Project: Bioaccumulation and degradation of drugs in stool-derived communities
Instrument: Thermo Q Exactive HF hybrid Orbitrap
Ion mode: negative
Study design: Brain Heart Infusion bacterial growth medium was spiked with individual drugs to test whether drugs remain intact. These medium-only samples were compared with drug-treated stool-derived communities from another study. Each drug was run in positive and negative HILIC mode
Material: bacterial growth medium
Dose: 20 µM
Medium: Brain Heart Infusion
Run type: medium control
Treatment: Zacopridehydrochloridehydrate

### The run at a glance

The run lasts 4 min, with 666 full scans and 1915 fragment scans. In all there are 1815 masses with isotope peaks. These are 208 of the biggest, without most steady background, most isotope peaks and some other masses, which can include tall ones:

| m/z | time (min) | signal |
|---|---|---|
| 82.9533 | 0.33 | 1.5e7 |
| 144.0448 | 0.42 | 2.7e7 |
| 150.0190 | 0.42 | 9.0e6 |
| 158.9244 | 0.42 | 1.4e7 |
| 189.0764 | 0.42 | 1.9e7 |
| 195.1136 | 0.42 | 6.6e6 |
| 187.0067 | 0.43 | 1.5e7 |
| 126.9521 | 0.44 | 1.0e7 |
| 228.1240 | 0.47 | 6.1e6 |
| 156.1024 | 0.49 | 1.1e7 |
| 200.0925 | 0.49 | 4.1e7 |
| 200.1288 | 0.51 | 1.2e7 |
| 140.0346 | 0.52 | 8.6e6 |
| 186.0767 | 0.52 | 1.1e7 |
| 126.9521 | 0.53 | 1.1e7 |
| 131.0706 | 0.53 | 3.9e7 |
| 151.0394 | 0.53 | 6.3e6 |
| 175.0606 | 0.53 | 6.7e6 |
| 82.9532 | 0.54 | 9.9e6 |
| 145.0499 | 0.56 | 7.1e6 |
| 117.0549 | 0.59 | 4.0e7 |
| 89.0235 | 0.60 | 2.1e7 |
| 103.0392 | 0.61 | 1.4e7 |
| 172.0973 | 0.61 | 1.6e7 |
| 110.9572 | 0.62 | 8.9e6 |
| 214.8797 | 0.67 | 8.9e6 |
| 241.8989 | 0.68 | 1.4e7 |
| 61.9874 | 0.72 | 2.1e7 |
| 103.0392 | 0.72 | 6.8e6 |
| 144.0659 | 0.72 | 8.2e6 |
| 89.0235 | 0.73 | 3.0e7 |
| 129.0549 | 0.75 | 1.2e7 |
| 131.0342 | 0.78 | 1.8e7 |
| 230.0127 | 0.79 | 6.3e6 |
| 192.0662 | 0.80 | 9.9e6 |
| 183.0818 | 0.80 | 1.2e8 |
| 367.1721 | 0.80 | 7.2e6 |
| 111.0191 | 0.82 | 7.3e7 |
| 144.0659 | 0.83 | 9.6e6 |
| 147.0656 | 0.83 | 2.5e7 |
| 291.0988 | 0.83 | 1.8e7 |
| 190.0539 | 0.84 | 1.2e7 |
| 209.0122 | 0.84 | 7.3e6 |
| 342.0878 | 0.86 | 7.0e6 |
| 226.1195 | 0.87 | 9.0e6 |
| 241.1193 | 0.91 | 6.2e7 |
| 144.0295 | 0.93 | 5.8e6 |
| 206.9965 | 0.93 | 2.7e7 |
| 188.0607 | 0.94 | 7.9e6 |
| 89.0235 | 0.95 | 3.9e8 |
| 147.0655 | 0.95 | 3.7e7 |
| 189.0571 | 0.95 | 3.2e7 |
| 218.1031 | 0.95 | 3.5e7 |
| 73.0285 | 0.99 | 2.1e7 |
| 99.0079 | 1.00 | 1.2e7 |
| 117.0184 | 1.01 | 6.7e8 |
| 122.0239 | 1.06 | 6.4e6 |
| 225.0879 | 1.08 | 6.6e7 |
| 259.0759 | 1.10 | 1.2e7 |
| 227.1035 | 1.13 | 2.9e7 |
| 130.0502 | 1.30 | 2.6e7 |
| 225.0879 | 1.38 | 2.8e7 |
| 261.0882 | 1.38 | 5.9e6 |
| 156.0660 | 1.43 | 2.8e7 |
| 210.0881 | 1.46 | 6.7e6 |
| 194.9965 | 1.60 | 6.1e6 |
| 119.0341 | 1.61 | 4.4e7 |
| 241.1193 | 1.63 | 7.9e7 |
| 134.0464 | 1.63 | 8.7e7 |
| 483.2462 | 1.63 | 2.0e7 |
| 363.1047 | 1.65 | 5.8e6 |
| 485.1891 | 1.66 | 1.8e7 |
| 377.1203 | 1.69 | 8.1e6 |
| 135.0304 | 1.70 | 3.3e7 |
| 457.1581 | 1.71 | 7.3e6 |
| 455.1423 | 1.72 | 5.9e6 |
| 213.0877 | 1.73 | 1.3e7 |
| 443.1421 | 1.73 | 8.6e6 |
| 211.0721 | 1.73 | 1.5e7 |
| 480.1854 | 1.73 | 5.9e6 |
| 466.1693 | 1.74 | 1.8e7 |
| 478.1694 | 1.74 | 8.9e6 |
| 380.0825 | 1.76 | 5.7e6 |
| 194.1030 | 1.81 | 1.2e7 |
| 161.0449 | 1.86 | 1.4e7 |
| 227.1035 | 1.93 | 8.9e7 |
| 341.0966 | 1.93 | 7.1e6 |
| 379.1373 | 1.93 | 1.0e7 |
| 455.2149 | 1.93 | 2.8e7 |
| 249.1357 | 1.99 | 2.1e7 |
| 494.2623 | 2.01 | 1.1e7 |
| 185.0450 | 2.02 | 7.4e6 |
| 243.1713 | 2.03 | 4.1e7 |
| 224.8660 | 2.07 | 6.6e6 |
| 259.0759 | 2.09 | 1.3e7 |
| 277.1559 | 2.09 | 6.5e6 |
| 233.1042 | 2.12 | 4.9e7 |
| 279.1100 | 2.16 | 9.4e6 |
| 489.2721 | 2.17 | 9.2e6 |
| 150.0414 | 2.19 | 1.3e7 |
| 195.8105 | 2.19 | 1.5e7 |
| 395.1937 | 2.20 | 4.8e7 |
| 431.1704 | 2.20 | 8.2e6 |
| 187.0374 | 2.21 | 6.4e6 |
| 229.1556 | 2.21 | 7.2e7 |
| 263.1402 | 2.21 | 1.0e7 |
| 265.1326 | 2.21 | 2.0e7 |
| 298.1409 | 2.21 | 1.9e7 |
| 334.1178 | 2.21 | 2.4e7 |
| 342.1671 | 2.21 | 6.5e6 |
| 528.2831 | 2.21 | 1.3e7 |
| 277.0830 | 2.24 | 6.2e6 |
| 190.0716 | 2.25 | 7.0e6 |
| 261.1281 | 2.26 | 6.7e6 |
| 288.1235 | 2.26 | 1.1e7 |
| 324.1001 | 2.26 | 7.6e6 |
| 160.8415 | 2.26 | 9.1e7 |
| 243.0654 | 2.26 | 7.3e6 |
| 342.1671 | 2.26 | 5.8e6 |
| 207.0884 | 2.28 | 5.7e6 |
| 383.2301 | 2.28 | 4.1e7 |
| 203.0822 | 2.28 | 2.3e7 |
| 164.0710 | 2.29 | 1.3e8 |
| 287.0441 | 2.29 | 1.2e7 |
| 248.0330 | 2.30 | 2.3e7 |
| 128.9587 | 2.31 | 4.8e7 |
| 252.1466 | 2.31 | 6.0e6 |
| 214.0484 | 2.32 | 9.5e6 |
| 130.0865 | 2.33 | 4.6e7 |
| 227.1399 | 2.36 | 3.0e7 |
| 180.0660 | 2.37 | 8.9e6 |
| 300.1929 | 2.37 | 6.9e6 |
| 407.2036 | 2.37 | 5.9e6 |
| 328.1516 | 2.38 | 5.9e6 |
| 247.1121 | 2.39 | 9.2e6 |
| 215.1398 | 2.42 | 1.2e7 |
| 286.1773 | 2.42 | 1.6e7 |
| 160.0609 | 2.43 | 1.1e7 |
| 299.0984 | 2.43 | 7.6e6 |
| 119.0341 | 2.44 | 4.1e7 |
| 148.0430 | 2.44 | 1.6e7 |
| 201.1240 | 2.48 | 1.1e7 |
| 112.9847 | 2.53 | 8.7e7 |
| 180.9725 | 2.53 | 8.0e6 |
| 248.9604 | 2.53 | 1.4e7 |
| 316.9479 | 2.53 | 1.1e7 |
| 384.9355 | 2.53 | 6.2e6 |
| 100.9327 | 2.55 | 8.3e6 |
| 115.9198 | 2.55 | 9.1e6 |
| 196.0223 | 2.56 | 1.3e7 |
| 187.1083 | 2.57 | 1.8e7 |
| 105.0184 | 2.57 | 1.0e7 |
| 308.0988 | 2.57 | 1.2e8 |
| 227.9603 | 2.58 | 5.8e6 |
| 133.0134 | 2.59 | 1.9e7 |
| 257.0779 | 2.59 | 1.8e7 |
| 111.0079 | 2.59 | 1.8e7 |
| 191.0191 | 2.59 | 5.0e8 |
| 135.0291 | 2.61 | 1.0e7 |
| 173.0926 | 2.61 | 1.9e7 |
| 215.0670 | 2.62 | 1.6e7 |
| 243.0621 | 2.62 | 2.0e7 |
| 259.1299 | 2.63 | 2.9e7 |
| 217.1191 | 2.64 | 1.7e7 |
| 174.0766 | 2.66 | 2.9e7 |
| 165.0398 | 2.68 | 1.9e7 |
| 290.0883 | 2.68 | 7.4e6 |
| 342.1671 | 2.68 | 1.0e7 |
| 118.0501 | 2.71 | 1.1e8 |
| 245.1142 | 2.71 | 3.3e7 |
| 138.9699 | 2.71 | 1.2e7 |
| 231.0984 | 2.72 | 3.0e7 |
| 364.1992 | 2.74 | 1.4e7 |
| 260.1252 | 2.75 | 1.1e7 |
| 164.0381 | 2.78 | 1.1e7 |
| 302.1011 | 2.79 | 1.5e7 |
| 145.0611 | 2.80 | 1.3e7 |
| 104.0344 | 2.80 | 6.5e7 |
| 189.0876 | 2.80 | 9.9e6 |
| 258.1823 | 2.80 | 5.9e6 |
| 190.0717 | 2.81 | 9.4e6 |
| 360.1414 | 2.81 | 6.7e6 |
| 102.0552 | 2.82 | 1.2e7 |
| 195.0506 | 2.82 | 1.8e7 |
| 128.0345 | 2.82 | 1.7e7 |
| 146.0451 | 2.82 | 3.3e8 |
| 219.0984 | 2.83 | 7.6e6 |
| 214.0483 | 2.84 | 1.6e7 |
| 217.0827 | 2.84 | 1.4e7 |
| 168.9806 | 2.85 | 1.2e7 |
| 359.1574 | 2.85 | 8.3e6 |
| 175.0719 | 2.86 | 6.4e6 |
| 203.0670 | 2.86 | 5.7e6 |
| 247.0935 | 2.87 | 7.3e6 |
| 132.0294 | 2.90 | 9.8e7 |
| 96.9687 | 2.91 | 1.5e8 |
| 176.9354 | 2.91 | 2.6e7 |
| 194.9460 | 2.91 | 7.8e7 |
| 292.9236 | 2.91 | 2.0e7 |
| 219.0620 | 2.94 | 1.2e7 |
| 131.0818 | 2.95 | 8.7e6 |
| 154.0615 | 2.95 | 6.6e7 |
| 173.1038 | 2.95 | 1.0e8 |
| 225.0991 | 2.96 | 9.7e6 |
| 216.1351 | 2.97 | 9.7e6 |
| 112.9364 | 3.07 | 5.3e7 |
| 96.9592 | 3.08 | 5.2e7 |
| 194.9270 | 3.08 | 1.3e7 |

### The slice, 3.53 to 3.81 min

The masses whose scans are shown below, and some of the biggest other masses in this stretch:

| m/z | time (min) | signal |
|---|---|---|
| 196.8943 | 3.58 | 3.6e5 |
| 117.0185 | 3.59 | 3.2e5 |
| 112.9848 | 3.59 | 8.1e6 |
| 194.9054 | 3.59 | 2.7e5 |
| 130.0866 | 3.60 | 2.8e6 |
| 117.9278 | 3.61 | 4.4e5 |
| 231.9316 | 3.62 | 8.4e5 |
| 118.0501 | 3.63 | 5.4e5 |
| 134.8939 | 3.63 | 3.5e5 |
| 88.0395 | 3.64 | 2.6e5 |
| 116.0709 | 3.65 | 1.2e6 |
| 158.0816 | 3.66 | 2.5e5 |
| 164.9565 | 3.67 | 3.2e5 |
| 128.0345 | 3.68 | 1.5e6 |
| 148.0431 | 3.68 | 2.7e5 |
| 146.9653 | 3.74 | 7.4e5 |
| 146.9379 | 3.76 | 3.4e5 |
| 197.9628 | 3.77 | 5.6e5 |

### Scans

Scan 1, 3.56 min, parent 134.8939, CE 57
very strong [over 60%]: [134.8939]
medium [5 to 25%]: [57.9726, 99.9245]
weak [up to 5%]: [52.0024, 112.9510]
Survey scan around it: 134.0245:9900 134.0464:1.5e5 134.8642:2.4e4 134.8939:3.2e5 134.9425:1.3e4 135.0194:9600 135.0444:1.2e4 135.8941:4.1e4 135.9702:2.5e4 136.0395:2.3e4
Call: Likely inorganic or metal-containing ion.

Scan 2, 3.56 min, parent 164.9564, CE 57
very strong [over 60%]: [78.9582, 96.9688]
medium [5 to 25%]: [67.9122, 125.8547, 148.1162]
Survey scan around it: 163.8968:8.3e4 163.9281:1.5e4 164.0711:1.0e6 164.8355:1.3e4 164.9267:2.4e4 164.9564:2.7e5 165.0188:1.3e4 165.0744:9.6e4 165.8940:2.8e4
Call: Likely inorganic or metal-containing ion.

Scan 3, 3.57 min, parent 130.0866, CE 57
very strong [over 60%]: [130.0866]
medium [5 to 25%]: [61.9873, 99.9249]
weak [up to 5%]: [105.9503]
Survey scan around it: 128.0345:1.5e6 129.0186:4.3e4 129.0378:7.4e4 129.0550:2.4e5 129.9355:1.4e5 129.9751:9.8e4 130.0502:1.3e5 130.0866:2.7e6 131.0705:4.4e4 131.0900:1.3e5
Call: Best ion formula, uncertain: C6H12NO2-.

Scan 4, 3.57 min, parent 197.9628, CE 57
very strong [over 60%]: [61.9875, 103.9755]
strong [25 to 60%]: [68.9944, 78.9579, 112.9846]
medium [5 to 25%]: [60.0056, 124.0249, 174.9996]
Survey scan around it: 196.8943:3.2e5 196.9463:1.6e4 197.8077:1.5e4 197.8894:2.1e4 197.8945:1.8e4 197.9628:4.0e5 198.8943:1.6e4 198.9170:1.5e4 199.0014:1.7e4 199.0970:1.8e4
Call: Reads as salt cluster ion (C2NO5F3Na-).

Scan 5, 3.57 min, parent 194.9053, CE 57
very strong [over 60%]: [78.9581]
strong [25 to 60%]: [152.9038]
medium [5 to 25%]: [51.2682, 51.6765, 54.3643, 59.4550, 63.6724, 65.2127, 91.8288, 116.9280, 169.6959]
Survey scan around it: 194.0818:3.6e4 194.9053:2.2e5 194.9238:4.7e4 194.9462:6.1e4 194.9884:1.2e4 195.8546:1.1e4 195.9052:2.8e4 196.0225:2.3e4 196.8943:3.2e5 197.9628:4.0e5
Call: Likely inorganic or metal-containing ion. A better scan would help confirm this.

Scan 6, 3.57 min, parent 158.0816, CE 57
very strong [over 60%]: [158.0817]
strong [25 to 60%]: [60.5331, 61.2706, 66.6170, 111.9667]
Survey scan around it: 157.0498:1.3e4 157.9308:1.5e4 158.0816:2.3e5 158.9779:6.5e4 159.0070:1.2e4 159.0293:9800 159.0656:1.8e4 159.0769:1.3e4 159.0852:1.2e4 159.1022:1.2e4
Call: Best ion formula, uncertain: C7H12NO3-. A better scan would help confirm this. Some main peaks are unassigned, so the spectrum may be mixed.

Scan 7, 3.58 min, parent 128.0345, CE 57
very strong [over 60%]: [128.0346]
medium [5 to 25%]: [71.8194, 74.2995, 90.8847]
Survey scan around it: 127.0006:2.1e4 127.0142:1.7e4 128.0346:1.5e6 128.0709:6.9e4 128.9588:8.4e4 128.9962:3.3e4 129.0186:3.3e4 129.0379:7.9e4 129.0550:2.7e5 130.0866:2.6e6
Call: The ion is C5H6NO3-. A better scan would help confirm this.

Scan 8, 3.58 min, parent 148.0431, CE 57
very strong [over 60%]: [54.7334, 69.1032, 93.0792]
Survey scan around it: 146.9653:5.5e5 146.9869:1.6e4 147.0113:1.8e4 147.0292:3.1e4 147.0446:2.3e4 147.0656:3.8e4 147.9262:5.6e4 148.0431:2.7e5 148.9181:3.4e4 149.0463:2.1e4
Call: Best ion formula, uncertain: C5H8NO4-. What was isolated is the M+2 isotope of that ion.

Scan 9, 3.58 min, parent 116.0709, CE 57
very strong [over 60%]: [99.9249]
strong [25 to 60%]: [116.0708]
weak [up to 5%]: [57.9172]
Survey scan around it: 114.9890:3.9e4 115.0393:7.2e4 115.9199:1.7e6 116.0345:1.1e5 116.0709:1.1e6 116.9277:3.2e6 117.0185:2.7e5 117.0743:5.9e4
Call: Best ion formula, uncertain: C5H10NO2-. A better scan would help confirm this. The spectrum may be mixed.

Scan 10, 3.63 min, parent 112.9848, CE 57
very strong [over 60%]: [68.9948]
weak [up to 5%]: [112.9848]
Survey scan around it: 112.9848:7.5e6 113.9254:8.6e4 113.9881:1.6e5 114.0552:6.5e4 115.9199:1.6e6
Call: [M-H]- of C2HF3O2, probably Trifluoroacetic acid, O=C(O)C(F)(F)F. Likely class: Carboxylic acids and derivatives. A better scan would help confirm this.
Assigned peaks: 112.9848 C2F3O2- (precursor) | 68.9948 CF3-
Candidates for C2HF3O2 [M-H]-, with the chance of each: Trifluoroacetic acid, O=C(O)C(F)(F)F: 0.77 | other: 0.23

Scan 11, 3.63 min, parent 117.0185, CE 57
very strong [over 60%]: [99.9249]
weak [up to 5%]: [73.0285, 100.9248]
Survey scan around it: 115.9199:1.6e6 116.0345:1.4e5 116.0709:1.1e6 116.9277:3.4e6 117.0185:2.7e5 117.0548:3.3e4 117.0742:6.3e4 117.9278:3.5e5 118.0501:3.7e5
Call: The ion is C4H5O4-. The spectrum may be mixed.

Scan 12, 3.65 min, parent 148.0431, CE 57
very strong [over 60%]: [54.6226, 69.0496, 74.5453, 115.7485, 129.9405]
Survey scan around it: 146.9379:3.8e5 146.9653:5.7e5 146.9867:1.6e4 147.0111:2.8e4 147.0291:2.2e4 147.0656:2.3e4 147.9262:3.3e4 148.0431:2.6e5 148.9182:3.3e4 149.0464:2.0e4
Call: Best ion formula, uncertain: C5H8NO4-. What was isolated is the M+2 isotope of that ion.

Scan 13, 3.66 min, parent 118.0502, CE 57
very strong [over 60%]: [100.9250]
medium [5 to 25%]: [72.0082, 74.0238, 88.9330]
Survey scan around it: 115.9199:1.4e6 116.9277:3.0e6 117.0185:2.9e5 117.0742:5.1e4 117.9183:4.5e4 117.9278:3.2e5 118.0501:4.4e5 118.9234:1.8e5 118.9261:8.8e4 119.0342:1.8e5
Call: The ion is C4H8NO3-.

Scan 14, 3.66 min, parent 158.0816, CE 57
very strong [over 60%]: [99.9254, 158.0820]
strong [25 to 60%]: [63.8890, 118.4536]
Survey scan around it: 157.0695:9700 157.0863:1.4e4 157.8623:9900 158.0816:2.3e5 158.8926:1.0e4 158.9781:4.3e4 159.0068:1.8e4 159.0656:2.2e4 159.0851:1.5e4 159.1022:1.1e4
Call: Best ion formula, uncertain: C7H12NO3-. A better scan would help confirm this. Some main peaks are unassigned, so the spectrum may be mixed.

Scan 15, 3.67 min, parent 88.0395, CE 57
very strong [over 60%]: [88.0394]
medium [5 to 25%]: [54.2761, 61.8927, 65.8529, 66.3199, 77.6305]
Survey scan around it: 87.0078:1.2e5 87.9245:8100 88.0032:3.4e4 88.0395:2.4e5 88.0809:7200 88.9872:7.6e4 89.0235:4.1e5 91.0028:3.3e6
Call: Best ion formula, uncertain: C3H6NO2-. May be an in-source fragment. Some main peaks are unassigned, so the spectrum may be mixed.

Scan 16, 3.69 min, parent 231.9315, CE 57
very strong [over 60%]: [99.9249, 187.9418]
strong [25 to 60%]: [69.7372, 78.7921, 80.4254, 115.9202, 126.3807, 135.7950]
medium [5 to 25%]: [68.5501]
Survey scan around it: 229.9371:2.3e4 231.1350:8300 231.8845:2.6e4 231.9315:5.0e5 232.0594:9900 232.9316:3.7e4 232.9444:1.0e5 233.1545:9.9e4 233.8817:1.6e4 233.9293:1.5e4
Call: Likely inorganic or metal-containing ion. A better scan would help confirm this.

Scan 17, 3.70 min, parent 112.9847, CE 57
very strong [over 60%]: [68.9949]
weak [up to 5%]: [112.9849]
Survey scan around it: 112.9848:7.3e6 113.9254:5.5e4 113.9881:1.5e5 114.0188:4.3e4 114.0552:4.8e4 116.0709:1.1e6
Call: [M-H]- of C2HF3O2, probably Trifluoroacetic acid, O=C(O)C(F)(F)F. Likely class: Carboxylic acids and derivatives. A better scan would help confirm this.
Assigned peaks: 112.9849 C2F3O2- (precursor) | 68.9949 CF3-
Candidates for C2HF3O2 [M-H]-, with the chance of each: Trifluoroacetic acid, O=C(O)C(F)(F)F: 0.77 | other: 0.23

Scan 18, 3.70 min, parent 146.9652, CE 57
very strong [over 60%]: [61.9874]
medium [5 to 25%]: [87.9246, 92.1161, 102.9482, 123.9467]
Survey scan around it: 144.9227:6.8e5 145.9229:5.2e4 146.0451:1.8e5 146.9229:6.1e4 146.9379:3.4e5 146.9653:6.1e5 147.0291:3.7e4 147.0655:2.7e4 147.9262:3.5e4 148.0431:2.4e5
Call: Likely inorganic or metal-containing ion. A better scan would help confirm this.

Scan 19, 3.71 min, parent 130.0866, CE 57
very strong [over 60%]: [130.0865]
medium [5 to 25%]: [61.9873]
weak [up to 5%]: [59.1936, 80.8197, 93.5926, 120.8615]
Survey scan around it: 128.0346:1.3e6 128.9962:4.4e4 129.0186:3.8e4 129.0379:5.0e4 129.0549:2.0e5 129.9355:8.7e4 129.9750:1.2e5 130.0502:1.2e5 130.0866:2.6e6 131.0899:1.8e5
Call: Best ion formula, uncertain: C6H12NO2-. A better scan would help confirm this.

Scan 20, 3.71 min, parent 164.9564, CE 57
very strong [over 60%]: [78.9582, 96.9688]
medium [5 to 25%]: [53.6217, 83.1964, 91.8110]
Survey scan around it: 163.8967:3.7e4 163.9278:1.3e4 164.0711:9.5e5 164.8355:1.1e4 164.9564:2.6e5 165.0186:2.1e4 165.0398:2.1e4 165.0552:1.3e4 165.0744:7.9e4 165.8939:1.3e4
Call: Best ion formula, uncertain: C2H3ClNaO5-. Another ion of the same compound would help confirm this.
Assigned peaks: 96.9688 CH2ClO3- | 78.9582 CClO2-

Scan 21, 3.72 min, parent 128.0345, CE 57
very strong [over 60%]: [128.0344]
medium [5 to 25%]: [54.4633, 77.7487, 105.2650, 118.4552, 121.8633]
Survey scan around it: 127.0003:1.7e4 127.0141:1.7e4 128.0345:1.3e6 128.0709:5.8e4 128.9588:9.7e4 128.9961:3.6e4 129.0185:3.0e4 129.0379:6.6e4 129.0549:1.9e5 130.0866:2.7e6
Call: Best ion formula, uncertain: C5H6NO3-. A better scan would help confirm this.

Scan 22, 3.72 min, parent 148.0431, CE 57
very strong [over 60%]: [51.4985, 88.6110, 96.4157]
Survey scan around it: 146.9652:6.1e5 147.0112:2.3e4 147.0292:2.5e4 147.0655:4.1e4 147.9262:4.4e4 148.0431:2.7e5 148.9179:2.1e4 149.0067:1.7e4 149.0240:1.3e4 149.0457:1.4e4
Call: Best ion formula, uncertain: C5H8NO4-. What was isolated is the M+2 isotope of that ion.

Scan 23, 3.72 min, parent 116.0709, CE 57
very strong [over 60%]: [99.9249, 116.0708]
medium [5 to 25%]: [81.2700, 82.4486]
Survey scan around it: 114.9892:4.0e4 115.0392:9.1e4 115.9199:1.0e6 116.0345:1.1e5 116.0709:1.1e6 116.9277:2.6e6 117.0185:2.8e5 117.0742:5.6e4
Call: The ion is C5H10NO2-. A better scan would help confirm this. The spectrum may be mixed.

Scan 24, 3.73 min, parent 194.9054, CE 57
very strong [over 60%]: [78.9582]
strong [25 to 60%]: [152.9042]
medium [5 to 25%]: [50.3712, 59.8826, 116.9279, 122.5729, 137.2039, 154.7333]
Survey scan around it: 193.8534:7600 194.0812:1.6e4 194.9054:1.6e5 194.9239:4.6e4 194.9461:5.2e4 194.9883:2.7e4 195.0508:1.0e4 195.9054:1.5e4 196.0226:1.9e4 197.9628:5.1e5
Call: Likely inorganic or metal-containing ion. A better scan would help confirm this.

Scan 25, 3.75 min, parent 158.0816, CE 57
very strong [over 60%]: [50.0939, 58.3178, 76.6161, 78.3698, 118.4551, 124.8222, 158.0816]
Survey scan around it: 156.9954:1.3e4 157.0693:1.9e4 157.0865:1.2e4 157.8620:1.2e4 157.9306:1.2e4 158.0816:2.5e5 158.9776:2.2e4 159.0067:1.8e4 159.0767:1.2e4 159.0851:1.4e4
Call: Best ion formula, uncertain: C7H12NO3-. A better scan would help confirm this. Some main peaks are unassigned, so the spectrum may be mixed.

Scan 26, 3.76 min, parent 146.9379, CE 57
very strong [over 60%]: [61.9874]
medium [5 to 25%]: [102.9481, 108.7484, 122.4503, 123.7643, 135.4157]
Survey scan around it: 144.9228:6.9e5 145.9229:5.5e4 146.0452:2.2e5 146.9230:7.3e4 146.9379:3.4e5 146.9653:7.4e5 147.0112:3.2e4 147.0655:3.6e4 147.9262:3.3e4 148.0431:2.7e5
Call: Likely inorganic or metal-containing ion. A better scan would help confirm this. The spectrum may be mixed.

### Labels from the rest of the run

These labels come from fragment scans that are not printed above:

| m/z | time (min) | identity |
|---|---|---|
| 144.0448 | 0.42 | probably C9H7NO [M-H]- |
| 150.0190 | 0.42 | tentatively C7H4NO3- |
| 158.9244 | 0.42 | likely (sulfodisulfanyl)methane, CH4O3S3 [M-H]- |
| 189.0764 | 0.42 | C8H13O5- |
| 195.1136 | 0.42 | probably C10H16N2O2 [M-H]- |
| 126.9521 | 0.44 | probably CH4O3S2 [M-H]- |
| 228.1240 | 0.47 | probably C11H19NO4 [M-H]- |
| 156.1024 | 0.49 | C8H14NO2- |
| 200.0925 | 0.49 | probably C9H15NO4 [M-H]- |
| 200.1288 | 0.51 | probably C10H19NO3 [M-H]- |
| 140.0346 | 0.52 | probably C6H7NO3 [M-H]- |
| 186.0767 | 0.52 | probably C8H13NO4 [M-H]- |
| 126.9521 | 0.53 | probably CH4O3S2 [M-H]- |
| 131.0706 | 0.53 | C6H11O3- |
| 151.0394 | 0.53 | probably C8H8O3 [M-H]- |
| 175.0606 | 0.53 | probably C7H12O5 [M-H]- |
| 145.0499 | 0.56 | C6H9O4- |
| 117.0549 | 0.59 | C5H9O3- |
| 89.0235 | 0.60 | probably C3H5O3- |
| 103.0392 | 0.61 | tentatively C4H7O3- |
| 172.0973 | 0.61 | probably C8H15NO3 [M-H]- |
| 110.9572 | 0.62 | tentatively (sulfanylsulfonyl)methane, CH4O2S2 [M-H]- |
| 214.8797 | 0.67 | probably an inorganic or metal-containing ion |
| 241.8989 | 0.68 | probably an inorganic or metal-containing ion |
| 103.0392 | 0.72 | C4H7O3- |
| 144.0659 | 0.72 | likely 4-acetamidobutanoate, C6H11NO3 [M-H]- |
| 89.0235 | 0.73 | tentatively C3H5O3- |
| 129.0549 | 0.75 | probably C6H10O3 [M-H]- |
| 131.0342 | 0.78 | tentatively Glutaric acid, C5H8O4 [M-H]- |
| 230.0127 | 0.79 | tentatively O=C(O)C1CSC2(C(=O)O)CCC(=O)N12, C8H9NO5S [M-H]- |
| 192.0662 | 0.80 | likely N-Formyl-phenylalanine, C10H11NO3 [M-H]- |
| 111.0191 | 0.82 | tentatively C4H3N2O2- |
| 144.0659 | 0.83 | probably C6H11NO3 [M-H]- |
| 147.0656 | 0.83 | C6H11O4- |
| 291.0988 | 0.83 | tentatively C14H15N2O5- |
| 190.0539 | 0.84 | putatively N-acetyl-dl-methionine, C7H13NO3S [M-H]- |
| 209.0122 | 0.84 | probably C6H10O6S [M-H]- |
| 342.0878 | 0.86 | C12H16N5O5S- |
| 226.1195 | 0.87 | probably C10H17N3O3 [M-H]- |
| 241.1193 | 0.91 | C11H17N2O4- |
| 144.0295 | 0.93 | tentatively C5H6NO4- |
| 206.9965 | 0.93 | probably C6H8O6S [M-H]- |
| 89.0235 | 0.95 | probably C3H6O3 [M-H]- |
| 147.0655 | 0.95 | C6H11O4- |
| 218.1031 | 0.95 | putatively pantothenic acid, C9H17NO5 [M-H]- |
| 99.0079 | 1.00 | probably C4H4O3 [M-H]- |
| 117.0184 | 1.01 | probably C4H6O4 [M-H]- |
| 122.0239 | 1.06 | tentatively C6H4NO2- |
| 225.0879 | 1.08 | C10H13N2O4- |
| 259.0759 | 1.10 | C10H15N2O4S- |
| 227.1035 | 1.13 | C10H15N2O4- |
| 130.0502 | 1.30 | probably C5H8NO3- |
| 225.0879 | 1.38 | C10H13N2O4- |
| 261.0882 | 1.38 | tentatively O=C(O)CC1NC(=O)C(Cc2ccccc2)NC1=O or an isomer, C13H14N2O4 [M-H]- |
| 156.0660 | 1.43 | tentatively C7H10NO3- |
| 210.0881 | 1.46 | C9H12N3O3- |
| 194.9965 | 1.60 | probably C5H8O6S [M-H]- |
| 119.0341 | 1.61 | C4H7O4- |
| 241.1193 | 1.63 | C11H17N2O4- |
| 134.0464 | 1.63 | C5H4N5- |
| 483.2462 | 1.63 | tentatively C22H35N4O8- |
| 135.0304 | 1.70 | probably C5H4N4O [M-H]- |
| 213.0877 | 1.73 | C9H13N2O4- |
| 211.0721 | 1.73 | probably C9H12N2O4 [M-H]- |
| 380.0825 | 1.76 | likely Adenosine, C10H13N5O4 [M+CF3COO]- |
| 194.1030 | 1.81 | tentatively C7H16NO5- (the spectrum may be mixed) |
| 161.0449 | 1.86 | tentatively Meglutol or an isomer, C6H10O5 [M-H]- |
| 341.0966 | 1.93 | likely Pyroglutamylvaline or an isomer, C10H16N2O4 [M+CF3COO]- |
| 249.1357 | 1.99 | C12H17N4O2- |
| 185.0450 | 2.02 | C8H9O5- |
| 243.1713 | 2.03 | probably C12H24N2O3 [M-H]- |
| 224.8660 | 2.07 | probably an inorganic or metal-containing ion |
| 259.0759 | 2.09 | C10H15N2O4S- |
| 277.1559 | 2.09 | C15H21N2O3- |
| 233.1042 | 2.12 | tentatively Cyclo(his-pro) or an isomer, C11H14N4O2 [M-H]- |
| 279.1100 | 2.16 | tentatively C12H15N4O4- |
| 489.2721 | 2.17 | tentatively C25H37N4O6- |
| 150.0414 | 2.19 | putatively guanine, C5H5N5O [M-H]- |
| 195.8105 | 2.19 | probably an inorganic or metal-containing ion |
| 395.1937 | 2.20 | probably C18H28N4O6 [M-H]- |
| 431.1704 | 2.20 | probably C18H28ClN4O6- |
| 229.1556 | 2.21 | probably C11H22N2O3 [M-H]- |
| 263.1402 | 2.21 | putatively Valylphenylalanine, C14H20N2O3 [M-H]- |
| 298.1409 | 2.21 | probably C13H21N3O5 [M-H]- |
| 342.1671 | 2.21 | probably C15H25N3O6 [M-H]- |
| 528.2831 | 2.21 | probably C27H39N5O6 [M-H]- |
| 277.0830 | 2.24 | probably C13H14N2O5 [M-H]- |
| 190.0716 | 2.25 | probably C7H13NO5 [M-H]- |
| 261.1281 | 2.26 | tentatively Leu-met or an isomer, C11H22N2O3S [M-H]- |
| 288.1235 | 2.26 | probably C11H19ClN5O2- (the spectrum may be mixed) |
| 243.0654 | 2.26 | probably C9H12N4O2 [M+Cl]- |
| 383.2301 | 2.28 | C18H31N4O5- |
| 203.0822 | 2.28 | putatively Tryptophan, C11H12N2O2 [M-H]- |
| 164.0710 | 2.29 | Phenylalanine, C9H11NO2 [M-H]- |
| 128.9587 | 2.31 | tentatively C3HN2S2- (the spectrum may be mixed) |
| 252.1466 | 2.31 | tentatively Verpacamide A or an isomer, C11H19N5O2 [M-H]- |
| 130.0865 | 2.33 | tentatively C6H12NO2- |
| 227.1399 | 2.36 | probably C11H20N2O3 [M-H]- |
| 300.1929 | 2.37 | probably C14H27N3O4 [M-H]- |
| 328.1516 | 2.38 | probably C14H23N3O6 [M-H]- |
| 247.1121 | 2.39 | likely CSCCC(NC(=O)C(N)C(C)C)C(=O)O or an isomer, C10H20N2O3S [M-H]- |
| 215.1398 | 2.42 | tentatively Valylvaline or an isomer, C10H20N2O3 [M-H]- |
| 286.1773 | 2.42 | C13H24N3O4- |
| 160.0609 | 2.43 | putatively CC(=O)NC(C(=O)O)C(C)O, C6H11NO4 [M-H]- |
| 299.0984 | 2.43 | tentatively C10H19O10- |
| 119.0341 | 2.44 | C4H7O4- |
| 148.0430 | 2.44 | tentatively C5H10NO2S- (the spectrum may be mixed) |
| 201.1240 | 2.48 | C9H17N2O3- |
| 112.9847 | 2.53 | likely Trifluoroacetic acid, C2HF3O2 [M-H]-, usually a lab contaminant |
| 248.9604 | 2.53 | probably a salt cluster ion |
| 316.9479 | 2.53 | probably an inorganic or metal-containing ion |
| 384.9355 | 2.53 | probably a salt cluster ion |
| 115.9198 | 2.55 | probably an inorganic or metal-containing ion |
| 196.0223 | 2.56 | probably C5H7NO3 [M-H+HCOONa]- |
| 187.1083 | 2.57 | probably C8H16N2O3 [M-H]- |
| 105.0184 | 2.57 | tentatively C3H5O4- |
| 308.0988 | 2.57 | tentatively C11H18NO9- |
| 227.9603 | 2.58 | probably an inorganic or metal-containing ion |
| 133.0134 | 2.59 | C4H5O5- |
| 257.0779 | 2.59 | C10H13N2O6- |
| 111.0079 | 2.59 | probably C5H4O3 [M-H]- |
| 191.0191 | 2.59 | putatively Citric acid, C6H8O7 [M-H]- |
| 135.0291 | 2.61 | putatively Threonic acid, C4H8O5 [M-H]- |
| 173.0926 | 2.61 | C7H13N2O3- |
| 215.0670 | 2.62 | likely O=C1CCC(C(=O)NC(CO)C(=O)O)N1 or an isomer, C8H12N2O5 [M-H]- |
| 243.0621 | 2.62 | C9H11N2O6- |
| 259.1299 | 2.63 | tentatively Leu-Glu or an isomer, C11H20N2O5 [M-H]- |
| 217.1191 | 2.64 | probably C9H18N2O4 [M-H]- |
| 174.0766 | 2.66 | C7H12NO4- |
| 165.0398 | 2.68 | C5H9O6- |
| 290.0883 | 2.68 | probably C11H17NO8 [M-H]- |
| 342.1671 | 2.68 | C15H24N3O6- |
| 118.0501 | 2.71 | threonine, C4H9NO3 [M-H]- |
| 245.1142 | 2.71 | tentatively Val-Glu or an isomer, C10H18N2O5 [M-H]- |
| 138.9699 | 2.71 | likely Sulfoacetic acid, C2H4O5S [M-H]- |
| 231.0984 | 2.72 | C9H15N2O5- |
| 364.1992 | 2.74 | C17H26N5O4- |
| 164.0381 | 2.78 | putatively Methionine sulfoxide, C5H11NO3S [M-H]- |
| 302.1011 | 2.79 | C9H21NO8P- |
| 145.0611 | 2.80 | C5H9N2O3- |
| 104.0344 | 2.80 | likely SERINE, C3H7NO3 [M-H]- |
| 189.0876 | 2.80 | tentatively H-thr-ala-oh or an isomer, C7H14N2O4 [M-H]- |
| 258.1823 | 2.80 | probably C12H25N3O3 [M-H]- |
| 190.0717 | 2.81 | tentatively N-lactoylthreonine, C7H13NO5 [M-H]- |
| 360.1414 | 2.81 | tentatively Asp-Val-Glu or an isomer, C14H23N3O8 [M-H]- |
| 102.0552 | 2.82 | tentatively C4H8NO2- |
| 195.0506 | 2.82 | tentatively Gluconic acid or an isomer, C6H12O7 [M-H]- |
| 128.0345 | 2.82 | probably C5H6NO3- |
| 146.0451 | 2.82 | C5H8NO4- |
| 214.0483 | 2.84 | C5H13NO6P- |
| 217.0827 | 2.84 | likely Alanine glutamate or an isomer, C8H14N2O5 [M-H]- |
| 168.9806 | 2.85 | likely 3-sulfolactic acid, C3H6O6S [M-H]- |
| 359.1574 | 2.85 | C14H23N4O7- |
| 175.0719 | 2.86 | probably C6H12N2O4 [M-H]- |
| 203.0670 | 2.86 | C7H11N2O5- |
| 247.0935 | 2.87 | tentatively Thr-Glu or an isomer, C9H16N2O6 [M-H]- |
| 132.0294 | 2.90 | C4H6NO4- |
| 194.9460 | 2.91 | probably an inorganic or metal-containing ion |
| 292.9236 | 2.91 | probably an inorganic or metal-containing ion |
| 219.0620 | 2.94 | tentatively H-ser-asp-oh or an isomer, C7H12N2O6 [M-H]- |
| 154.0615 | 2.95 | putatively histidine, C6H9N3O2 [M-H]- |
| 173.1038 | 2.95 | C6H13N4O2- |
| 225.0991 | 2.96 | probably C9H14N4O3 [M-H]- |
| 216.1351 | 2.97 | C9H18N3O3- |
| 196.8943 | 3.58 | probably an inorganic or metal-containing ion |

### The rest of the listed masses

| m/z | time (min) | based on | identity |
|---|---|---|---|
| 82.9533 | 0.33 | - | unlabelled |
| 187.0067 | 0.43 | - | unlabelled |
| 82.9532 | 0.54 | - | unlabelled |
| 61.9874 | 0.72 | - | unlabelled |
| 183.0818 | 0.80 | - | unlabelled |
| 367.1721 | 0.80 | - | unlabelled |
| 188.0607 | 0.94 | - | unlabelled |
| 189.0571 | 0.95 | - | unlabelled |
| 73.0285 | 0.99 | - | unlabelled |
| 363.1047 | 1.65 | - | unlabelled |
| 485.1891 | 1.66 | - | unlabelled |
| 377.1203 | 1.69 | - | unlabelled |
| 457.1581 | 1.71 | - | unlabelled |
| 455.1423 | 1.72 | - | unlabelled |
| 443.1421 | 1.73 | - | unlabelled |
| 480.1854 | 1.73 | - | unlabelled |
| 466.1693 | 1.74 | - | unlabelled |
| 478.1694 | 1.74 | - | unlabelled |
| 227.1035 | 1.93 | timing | probably [M-H]- of the molecule that gives 341.0966 (likely Pyroglutamylvaline or an isomer) |
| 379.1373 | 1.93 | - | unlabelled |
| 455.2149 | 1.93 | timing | probably [2M-H]- of the molecule that gives 341.0966 (likely Pyroglutamylvaline or an isomer) |
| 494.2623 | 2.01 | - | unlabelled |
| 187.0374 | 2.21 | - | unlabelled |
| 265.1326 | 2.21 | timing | probably [M+Cl]- of the molecule that gives 229.1556 (C11H22N2O3) |
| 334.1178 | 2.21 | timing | probably [M+Cl]- of the molecule that gives 298.1409 (C13H21N3O5) |
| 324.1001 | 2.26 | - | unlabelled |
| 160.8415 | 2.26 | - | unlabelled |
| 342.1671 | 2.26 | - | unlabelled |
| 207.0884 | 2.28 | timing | probably [M-H]- of the molecule that gives 243.0654 (C9H12N4O2) |
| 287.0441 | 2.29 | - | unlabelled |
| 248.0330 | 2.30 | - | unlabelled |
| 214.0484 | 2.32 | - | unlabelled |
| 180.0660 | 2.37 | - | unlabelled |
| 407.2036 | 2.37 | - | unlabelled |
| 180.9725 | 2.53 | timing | probably [M-H+HCOONa]- of the molecule that gives 112.9847 (likely Trifluoroacetic acid), usually a lab contaminant |
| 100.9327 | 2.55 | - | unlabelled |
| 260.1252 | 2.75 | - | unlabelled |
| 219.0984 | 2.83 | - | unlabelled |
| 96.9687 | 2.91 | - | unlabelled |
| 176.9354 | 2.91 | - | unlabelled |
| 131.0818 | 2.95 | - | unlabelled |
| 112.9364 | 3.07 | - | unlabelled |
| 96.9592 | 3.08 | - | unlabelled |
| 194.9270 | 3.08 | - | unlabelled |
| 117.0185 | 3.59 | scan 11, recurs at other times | probably C4H5O4- (the spectrum may be mixed) (perhaps background, or a peak's tail) |
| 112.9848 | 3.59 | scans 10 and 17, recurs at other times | likely Trifluoroacetic acid, C2HF3O2 [M-H]-, usually a lab contaminant (perhaps background, or a peak's tail) |
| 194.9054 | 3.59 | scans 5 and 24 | probably an inorganic or metal-containing ion |
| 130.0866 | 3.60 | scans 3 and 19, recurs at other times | tentatively C6H12NO2- (perhaps background, or a peak's tail) |
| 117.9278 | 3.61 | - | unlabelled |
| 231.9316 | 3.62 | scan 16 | probably an inorganic or metal-containing ion |
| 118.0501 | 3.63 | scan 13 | probably C4H8NO3- |
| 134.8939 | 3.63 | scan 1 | probably an inorganic or metal-containing ion |
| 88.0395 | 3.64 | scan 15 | tentatively C3H6NO2- (the spectrum may be mixed) |
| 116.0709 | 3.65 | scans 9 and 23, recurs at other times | tentatively C5H10NO2- (the spectrum may be mixed) (perhaps background, or a peak's tail) |
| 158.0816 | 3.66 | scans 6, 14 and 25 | tentatively C7H12NO3- (the spectrum may be mixed) |
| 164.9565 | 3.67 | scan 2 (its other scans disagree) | probably an inorganic or metal-containing ion |
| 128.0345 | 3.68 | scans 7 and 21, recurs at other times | probably C5H6NO3- (perhaps background, or a peak's tail) |
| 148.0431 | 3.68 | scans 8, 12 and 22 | perhaps an isotope peak of C5H8NO4- |
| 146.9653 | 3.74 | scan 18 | probably an inorganic or metal-containing ion |
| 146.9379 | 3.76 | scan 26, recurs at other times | probably an inorganic or metal-containing ion (perhaps background, or a peak's tail) |
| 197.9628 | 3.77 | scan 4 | probably a salt cluster ion |

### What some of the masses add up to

- At 1.93 min, 3 masses probably come from one molecule, likely Pyroglutamylvaline or an isomer (C10H16N2O4): 341.0966 [M+CF3COO]-, 227.1035 [M-H]- and 455.2149 [2M-H]-.
- At 2.21 min, 2 masses probably come from one molecule, C11H22N2O3: 229.1556 [M-H]- and 265.1326 [M+Cl]-.
- At 2.21 min, 2 masses probably come from one molecule, C13H21N3O5: 298.1409 [M-H]- and 334.1178 [M+Cl]-.
- At 2.26 min, 2 masses probably come from one molecule, C9H12N4O2: 243.0654 [M+Cl]- and 207.0884 [M-H]-.
- At 2.53 min, 2 masses probably come from one molecule, likely Trifluoroacetic acid (C2HF3O2), usually a lab contaminant: 112.9847 [M-H]- and 180.9725 [M-H+HCOONa]-.